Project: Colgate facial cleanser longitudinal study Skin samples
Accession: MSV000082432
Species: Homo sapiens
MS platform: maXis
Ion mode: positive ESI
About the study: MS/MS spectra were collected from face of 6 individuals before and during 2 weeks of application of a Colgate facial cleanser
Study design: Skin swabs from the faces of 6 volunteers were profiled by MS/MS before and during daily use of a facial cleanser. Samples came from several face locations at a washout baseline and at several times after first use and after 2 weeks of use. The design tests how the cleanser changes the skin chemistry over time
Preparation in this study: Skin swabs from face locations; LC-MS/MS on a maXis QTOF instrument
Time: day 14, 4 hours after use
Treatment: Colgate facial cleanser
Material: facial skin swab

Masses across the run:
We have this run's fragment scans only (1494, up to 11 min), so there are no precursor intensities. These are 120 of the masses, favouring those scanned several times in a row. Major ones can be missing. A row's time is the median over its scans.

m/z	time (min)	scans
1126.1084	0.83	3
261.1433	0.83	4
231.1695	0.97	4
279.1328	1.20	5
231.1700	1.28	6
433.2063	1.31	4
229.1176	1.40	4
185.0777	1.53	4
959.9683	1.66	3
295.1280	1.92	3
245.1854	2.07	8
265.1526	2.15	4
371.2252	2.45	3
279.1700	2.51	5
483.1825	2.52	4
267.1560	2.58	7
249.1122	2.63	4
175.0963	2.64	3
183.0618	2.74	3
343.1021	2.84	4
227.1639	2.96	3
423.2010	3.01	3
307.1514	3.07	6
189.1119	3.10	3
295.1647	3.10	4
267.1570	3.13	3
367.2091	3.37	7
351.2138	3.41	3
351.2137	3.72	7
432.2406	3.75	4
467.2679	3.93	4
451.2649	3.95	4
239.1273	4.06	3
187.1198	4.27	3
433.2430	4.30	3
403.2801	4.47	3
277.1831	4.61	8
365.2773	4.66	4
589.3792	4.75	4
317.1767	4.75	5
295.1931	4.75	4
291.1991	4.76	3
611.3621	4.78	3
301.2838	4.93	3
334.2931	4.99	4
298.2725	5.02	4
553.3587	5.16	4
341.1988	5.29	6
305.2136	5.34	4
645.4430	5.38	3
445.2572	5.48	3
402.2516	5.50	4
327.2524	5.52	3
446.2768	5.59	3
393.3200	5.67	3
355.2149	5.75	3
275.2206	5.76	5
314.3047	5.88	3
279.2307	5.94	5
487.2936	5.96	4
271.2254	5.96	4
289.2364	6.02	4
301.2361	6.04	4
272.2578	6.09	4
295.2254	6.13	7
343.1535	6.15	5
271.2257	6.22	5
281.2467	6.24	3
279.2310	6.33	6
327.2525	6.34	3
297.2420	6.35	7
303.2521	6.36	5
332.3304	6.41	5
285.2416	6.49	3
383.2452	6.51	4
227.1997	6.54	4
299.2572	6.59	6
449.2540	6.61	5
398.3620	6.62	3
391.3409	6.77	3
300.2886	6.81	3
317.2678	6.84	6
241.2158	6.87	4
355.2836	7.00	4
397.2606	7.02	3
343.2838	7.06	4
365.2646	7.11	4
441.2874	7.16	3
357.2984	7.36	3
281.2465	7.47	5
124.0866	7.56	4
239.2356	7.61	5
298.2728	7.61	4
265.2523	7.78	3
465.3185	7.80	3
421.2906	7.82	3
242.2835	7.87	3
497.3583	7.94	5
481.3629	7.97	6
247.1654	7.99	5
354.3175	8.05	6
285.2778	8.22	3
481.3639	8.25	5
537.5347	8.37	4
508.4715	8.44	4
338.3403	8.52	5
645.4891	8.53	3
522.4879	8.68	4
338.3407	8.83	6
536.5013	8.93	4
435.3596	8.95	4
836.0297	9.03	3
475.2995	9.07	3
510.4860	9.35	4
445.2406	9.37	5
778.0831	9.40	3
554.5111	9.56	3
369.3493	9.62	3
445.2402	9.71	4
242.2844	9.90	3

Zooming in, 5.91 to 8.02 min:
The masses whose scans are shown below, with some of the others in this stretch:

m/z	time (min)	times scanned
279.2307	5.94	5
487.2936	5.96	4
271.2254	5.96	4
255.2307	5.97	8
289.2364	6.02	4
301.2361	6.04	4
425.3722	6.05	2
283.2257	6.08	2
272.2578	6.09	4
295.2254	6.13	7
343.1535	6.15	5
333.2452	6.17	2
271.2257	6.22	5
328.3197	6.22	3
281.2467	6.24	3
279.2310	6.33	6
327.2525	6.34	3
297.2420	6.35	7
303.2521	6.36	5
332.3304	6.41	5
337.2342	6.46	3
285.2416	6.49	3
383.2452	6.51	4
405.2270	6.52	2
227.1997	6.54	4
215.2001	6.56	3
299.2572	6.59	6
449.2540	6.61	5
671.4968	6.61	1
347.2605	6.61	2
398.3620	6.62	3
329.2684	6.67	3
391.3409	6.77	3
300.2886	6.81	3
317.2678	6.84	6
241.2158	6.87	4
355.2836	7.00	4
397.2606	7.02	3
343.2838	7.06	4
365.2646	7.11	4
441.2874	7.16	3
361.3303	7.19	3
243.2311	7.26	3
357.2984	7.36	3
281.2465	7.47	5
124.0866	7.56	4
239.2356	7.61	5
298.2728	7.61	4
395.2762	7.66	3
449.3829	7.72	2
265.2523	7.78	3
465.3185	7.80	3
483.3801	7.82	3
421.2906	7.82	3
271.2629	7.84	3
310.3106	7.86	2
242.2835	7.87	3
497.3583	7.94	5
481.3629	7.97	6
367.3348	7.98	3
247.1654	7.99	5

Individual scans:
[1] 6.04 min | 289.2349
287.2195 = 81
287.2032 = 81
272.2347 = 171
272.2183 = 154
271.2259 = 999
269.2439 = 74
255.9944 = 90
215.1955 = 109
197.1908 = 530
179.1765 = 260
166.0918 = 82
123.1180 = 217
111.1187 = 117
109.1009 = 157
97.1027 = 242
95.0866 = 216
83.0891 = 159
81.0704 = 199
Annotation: Likely the lipid MG 13:0 (C16H32O4, [M+H]+).
Peaks: 271.2259 C16H31O3+ (H2O lost); 197.1908 C13H25O+ (C3H8O3 lost); 109.1009 C8H13+; 95.0866 C7H11+; 81.0704 C6H9+

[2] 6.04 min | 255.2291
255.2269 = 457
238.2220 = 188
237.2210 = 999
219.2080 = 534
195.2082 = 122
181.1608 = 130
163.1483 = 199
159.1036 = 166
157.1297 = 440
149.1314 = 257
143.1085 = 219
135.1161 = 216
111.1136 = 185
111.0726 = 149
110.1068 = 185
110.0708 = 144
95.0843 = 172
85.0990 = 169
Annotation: Ion formula C16H31O2+; adduct and structure open. This scan alone may not settle the call. Much of the strong signal is not assigned to this ion.

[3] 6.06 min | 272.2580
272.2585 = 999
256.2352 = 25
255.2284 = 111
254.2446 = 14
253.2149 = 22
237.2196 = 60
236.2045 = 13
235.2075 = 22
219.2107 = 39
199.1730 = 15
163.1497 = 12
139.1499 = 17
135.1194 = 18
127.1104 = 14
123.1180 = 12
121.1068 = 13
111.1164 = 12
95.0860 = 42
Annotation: Ion formula C16H34NO2+; adduct and structure open.

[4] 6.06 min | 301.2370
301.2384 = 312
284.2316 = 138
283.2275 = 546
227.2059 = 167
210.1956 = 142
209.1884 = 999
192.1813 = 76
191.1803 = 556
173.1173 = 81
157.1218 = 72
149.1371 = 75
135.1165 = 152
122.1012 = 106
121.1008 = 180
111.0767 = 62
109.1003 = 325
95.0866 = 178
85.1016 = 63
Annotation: C17H33O4+; most likely C17H32O4 as [M+H]+. No structure assigned. Likely class: Glycerolipids.
Peaks: 301.2384 C17H33O4+ precursor; 283.2275 C17H31O3+ (H2O lost); 209.1884 C14H25O+ (C3H8O3 lost); 191.1803 C14H23+; 173.1173 C9H17O3+; 157.1218 C9H17O2+; 135.1165 C10H15+; 121.1008 C9H13+; 109.1003 C8H13+; 95.0866 C7H11+; 85.1016 C6H13+

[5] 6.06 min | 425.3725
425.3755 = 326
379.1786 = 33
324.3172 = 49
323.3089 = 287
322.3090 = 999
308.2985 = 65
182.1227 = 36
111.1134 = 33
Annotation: C25H49N2O3+; most likely C25H48N2O3 as [M+H]+. No structure assigned. This scan alone may not settle the call.
Peaks: 425.3755 C25H49N2O3+ precursor; 322.3090 C21H40NO+
Structure candidates, most likely first: 34% CCCCCCCCC=CCCCCCCCC(=O)NCCC[N+](C)(C)CC(=O)[O-] as [M+H]+; 17% CCCCCCCCC=CCCCCCCCC(=O)NCCC[N+](C)(C)CC(=O)O as [M]+; 5% CCCCCCC=CCCCCCCCCCC(=O)NCCC[N+](C)(C)CC(=O)[O-] as [M+H]+; 44% not listed

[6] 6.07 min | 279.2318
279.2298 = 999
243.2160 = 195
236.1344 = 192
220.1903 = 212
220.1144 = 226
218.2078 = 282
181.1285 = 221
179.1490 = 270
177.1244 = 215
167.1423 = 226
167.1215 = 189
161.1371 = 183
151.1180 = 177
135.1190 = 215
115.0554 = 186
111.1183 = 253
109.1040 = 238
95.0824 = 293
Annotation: Tentative composition C18H31O2+. Much of the strong signal is not assigned to this ion.

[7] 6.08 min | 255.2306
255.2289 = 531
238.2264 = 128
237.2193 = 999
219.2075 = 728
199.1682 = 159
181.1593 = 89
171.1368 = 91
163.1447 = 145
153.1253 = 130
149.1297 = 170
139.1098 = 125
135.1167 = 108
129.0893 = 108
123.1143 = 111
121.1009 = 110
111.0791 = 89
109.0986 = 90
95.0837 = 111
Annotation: Losses from the precursor: H2O to 237.2193, C4H8 to 199.1682. Formula: undetermined. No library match.

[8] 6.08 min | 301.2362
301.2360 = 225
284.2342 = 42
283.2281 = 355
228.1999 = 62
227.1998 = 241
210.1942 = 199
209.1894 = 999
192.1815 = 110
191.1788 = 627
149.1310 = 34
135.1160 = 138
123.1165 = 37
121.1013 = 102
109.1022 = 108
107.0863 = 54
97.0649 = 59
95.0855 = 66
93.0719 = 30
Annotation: Tentatively the lipid MG 14:1 (C17H32O4, [M+H]+).
Peaks: 301.2360 C17H33O4+ precursor; 283.2281 C17H31O3+ (H2O lost); 227.1998 C14H27O2+ (C3H6O2 lost); 209.1894 C14H25O+ (C3H8O3 lost); 191.1788 C14H23+; 135.1160 C10H15+; 121.1013 C9H13+; 109.1022 C8H13+; 107.0863 C8H11+; 97.0649 C6H9O+; 95.0855 C7H11+

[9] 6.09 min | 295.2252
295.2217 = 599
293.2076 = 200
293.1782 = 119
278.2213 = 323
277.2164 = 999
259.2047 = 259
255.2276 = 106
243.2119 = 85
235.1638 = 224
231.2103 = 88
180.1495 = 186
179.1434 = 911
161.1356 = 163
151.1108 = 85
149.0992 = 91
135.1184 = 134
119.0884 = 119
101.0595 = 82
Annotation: Losses from the precursor: H2O to 277.2164, 2 H2O to 259.2047. Ranked ion formulas (unconfirmed): C18H31O3+, score 0.94. Top candidate: [M+H]+ of C18H30O3. Assuming C18H31O3+: peaks explained: 277.2164 C18H29O2+, 259.2047 C18H27O+, 231.2103 C17H27+, 179.1434 C12H19O+, 151.1108 C10H15O+, 101.0595 C5H9O2+. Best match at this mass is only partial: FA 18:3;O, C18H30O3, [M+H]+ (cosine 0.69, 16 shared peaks).

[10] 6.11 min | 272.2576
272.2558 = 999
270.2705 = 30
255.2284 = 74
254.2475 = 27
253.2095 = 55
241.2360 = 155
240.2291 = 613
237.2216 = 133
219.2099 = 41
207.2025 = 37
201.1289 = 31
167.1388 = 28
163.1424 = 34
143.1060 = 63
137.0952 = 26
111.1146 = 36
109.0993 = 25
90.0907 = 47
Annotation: Ion formula C16H34NO2+; adduct and structure open. This scan alone may not settle the call.

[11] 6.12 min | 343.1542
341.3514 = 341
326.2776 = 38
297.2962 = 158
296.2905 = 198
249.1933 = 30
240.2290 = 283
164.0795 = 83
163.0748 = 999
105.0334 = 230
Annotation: [M+H]+ of C20H22O5; probably Di(propylene glycol) dibenzoate, CC(COCC(C)OC(=O)c1ccccc1)OC(=O)c1ccccc1 or a near isomer. Likely class: Benzene and substituted derivatives.
Peaks: 163.0748 C10H11O2+; 105.0334 C7H5O+
Structure candidates for C20H22O5 [M+H]+, most likely first: 43% Di(propylene glycol) dibenzoate, CC(COCC(C)OC(=O)c1ccccc1)OC(=O)c1ccccc1; 10% 2-(2-benzoyloxypropoxy)propyl benzoate, CC(COC(=O)c1ccccc1)OCC(C)OC(=O)c1ccccc1; 6% 3-(3-benzoyloxypropoxy)propyl benzoate, O=C(OCCCOCCCOC(=O)c1ccccc1)c1ccccc1; 41% not listed

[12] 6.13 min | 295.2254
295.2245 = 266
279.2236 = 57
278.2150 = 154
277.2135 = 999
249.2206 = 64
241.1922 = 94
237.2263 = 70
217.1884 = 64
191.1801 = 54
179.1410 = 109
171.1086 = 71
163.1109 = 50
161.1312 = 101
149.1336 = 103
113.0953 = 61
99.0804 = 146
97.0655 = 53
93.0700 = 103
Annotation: C18H31O3+; most likely C18H30O3 as [M+H]+. No structure assigned.
Peaks: 295.2245 C18H31O3+ precursor; 277.2135 C18H29O2+ (H2O lost); 249.2206 C17H29O+ (CH2O2 lost); 191.1801 C14H23+; 163.1109 C11H15O+; 161.1312 C12H17+; 113.0953 C7H13O+; 99.0804 C6H11O+; 97.0655 C6H9O+; 93.0700 C7H9+

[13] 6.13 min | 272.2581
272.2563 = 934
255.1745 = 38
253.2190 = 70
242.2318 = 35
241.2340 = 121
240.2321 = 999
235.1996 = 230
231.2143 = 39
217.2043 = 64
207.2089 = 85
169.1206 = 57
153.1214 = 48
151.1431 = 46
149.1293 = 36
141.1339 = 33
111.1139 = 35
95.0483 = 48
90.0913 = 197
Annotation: C16H34NO2+; most likely C16H33NO2 as [M+H]+. No structure assigned. This scan alone may not settle the call.
Peaks: 272.2563 C16H34NO2+ precursor; 240.2321 C15H30NO+ (CH4O lost); 207.2089 C15H27+; 95.0483 C6H7O+; 90.0913 C4H12NO+

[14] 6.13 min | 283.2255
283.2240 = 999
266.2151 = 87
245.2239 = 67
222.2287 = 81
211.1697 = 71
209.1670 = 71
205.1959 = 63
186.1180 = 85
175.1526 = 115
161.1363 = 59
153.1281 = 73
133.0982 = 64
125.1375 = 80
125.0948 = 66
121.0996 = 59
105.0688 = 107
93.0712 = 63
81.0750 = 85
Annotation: Tentative composition C17H31O3+.

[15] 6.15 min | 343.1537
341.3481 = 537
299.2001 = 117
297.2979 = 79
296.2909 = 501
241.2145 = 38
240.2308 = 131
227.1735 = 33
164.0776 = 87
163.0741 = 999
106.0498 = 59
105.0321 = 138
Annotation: [M+H]+ of C20H22O5: Di(propylene glycol) dibenzoate, CC(COCC(C)OC(=O)c1ccccc1)OC(=O)c1ccccc1, or an isomer much like it. Much of the strong signal is not assigned to this ion.

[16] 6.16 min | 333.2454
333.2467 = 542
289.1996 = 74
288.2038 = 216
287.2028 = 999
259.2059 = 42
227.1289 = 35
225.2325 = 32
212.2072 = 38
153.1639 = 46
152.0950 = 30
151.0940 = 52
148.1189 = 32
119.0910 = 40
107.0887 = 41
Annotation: Losses from the precursor: C2H6O to 287.2028. Ranked ion formulas (unconfirmed): C18H37O3S+, score 0.12. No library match.

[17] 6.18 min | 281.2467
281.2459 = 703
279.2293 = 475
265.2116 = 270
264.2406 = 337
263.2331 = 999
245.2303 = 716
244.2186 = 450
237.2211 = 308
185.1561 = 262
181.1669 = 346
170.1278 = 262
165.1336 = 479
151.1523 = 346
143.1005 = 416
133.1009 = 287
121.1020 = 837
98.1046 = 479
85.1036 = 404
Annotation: Tentative composition C18H33O2+.

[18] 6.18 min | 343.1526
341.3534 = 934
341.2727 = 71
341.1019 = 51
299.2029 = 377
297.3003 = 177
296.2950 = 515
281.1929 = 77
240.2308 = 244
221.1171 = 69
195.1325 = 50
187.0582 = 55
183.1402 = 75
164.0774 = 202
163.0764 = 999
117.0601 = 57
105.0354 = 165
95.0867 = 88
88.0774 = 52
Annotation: Ion formula C20H23O5+; adduct and structure open. This scan alone may not settle the call. Much of the strong signal is not assigned to this ion.

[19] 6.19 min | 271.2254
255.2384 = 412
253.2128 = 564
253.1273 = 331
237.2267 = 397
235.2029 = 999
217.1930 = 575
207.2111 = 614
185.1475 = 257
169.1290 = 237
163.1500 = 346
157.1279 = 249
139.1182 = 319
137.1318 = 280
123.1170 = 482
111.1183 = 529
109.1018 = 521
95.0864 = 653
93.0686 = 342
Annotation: Losses from the precursor: 2 H2O to 235.2029, 3 H2O to 217.1930, CH2O2 + H2O to 207.2111. By mass alone: 123.1170 C9H15+, 109.1018 C8H13+, 95.0864 C7H11+. Formula: undetermined. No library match.

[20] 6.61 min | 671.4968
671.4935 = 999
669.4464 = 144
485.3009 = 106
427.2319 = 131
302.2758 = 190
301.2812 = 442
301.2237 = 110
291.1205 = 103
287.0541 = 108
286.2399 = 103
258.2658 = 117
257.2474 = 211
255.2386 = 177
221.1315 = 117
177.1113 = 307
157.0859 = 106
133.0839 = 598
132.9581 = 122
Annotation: Tentative composition C34H71O12+. This scan alone may not settle the call. Much of the strong signal is not assigned to this ion.

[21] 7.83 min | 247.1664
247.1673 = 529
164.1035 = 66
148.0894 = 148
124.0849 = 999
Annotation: Tentative composition C12H19N6+. This scan alone may not settle the call. Much of the strong signal is not assigned to this ion.

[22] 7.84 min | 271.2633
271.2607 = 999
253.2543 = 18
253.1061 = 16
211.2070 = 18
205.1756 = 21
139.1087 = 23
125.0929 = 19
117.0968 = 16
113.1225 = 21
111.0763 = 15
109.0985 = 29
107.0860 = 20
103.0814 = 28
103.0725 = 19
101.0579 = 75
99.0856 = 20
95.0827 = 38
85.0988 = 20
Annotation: C17H35O2+; most likely C17H34O2 as [M+H]+. No structure assigned.

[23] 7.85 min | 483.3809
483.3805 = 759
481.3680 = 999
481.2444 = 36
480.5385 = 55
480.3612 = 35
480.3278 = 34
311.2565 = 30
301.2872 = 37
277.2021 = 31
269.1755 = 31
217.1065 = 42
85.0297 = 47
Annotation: Tentative composition C30H52NaO3+. This scan alone may not settle the call.

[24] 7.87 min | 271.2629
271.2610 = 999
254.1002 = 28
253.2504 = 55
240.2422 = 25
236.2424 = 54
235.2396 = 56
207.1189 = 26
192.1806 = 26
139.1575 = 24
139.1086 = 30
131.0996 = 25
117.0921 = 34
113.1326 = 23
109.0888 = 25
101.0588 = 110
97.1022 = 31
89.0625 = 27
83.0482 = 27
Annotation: Ion formula C17H35O2+; adduct and structure open.

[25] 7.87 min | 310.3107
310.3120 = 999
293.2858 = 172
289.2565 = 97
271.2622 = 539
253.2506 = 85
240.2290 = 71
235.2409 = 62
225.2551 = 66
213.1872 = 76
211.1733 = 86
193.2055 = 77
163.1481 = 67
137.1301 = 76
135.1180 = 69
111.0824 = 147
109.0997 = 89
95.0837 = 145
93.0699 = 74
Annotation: Tentative composition C20H40NO+. This scan alone may not settle the call.

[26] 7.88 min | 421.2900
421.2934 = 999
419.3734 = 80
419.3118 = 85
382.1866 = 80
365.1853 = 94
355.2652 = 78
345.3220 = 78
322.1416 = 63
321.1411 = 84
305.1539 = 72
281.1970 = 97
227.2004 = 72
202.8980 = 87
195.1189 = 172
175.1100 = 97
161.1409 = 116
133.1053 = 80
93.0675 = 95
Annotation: Tentative composition C23H42NaO5+. This ion alone may not settle the call.

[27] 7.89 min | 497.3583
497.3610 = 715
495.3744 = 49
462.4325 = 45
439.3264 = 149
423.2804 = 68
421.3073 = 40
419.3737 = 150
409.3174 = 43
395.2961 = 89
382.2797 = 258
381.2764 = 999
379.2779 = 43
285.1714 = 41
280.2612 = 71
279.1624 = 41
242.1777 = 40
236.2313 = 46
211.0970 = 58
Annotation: C30H50NaO4+; most likely C30H50O4 as [M+Na]+. No structure assigned. This scan alone may not settle the call.
Peaks: 497.3610 C30H50NaO4+ precursor; 395.2961 C27H39O2+; 381.2764 C24H38NaO2+; 211.0970 C11H15O4+

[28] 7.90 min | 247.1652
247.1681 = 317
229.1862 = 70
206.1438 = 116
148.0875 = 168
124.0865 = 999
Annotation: Tentative composition C12H19N6+. This scan alone may not settle the call.
Peaks: 247.1681 C12H19N6+ precursor; 148.0875 C8H10N3+ (C4H9N3 lost); 124.0865 C6H10N3+

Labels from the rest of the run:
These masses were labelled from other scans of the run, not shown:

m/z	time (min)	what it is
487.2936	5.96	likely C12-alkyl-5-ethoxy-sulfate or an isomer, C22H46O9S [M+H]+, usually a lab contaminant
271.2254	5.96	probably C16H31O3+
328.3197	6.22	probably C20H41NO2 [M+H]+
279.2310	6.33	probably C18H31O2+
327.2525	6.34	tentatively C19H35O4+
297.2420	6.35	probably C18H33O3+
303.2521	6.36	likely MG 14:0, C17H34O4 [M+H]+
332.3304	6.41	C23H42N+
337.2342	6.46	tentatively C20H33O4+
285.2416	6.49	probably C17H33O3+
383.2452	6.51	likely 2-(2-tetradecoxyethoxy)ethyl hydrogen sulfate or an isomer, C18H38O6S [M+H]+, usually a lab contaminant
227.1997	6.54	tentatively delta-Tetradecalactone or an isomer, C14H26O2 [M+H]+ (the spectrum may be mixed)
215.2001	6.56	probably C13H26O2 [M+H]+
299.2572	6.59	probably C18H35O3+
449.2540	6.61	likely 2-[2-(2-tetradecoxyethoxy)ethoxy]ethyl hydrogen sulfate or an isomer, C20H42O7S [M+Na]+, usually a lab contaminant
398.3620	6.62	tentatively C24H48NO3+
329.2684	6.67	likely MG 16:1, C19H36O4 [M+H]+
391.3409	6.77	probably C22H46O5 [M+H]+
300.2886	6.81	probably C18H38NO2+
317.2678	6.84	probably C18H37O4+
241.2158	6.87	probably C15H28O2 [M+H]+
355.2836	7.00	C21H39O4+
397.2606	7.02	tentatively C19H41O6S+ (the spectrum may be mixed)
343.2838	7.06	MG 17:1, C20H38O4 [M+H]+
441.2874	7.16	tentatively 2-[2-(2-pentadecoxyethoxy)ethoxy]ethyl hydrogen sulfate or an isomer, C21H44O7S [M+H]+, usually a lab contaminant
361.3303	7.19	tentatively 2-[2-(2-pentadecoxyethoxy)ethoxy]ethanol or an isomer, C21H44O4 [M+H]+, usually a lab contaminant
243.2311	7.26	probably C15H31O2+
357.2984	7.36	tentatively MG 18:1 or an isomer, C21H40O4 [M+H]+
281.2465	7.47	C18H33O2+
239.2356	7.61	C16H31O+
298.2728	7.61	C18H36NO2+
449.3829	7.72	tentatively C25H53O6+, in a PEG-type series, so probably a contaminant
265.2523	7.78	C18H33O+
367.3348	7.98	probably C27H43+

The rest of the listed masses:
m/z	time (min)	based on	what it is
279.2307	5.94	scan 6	tentatively C18H31O2+ (the spectrum may be mixed)
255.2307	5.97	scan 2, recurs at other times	probably C16H31O2+ (the spectrum may be mixed) (perhaps background, or a peak's tail)
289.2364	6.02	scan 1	likely MG 13:0, C16H32O4 [M+H]+, often an added standard
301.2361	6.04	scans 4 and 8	tentatively MG 14:1, C17H32O4 [M+H]+
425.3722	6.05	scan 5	probably C25H48N2O3 [M+H]+
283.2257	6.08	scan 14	tentatively C17H31O3+
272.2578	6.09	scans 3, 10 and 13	probably C16H33NO2 [M+H]+
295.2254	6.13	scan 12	probably C18H30O3 [M+H]+
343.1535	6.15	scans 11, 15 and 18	likely Di(propylene glycol) dibenzoate or an isomer, C20H22O5 [M+H]+, usually a lab contaminant
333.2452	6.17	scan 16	no label
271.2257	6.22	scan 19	no label
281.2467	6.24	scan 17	tentatively C18H33O2+
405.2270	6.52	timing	probably [M+Na]+ of the molecule that gives 383.2452 (C18H38O6S), usually a lab contaminant
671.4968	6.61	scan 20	tentatively C34H71O12+ (the spectrum may be mixed)
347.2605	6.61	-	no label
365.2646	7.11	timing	probably [M+Na]+ of the molecule that gives 343.2838 (MG 17:1)
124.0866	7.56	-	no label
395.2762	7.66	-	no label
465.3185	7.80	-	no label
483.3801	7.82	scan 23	tentatively C30H52NaO3+
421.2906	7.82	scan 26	tentatively C23H42NaO5+
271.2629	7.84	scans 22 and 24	probably C17H34O2 [M+H]+
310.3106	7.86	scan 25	tentatively C20H40NO+
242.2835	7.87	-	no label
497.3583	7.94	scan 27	probably C30H50O4 [M+Na]+
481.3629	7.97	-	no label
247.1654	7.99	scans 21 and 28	tentatively C12H19N6+ (the spectrum may be mixed)

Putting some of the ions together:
- At 6.51 min, 2 masses probably come from one molecule, likely 2-(2-tetradecoxyethoxy)ethyl hydrogen sulfate or an isomer (C18H38O6S), usually a lab contaminant: 383.2452 [M+H]+ and 405.2270 [M+Na]+.
- At 7.06 min, 2 masses probably come from one molecule, MG 17:1 (C20H38O4): 343.2838 [M+H]+ and 365.2646 [M+Na]+.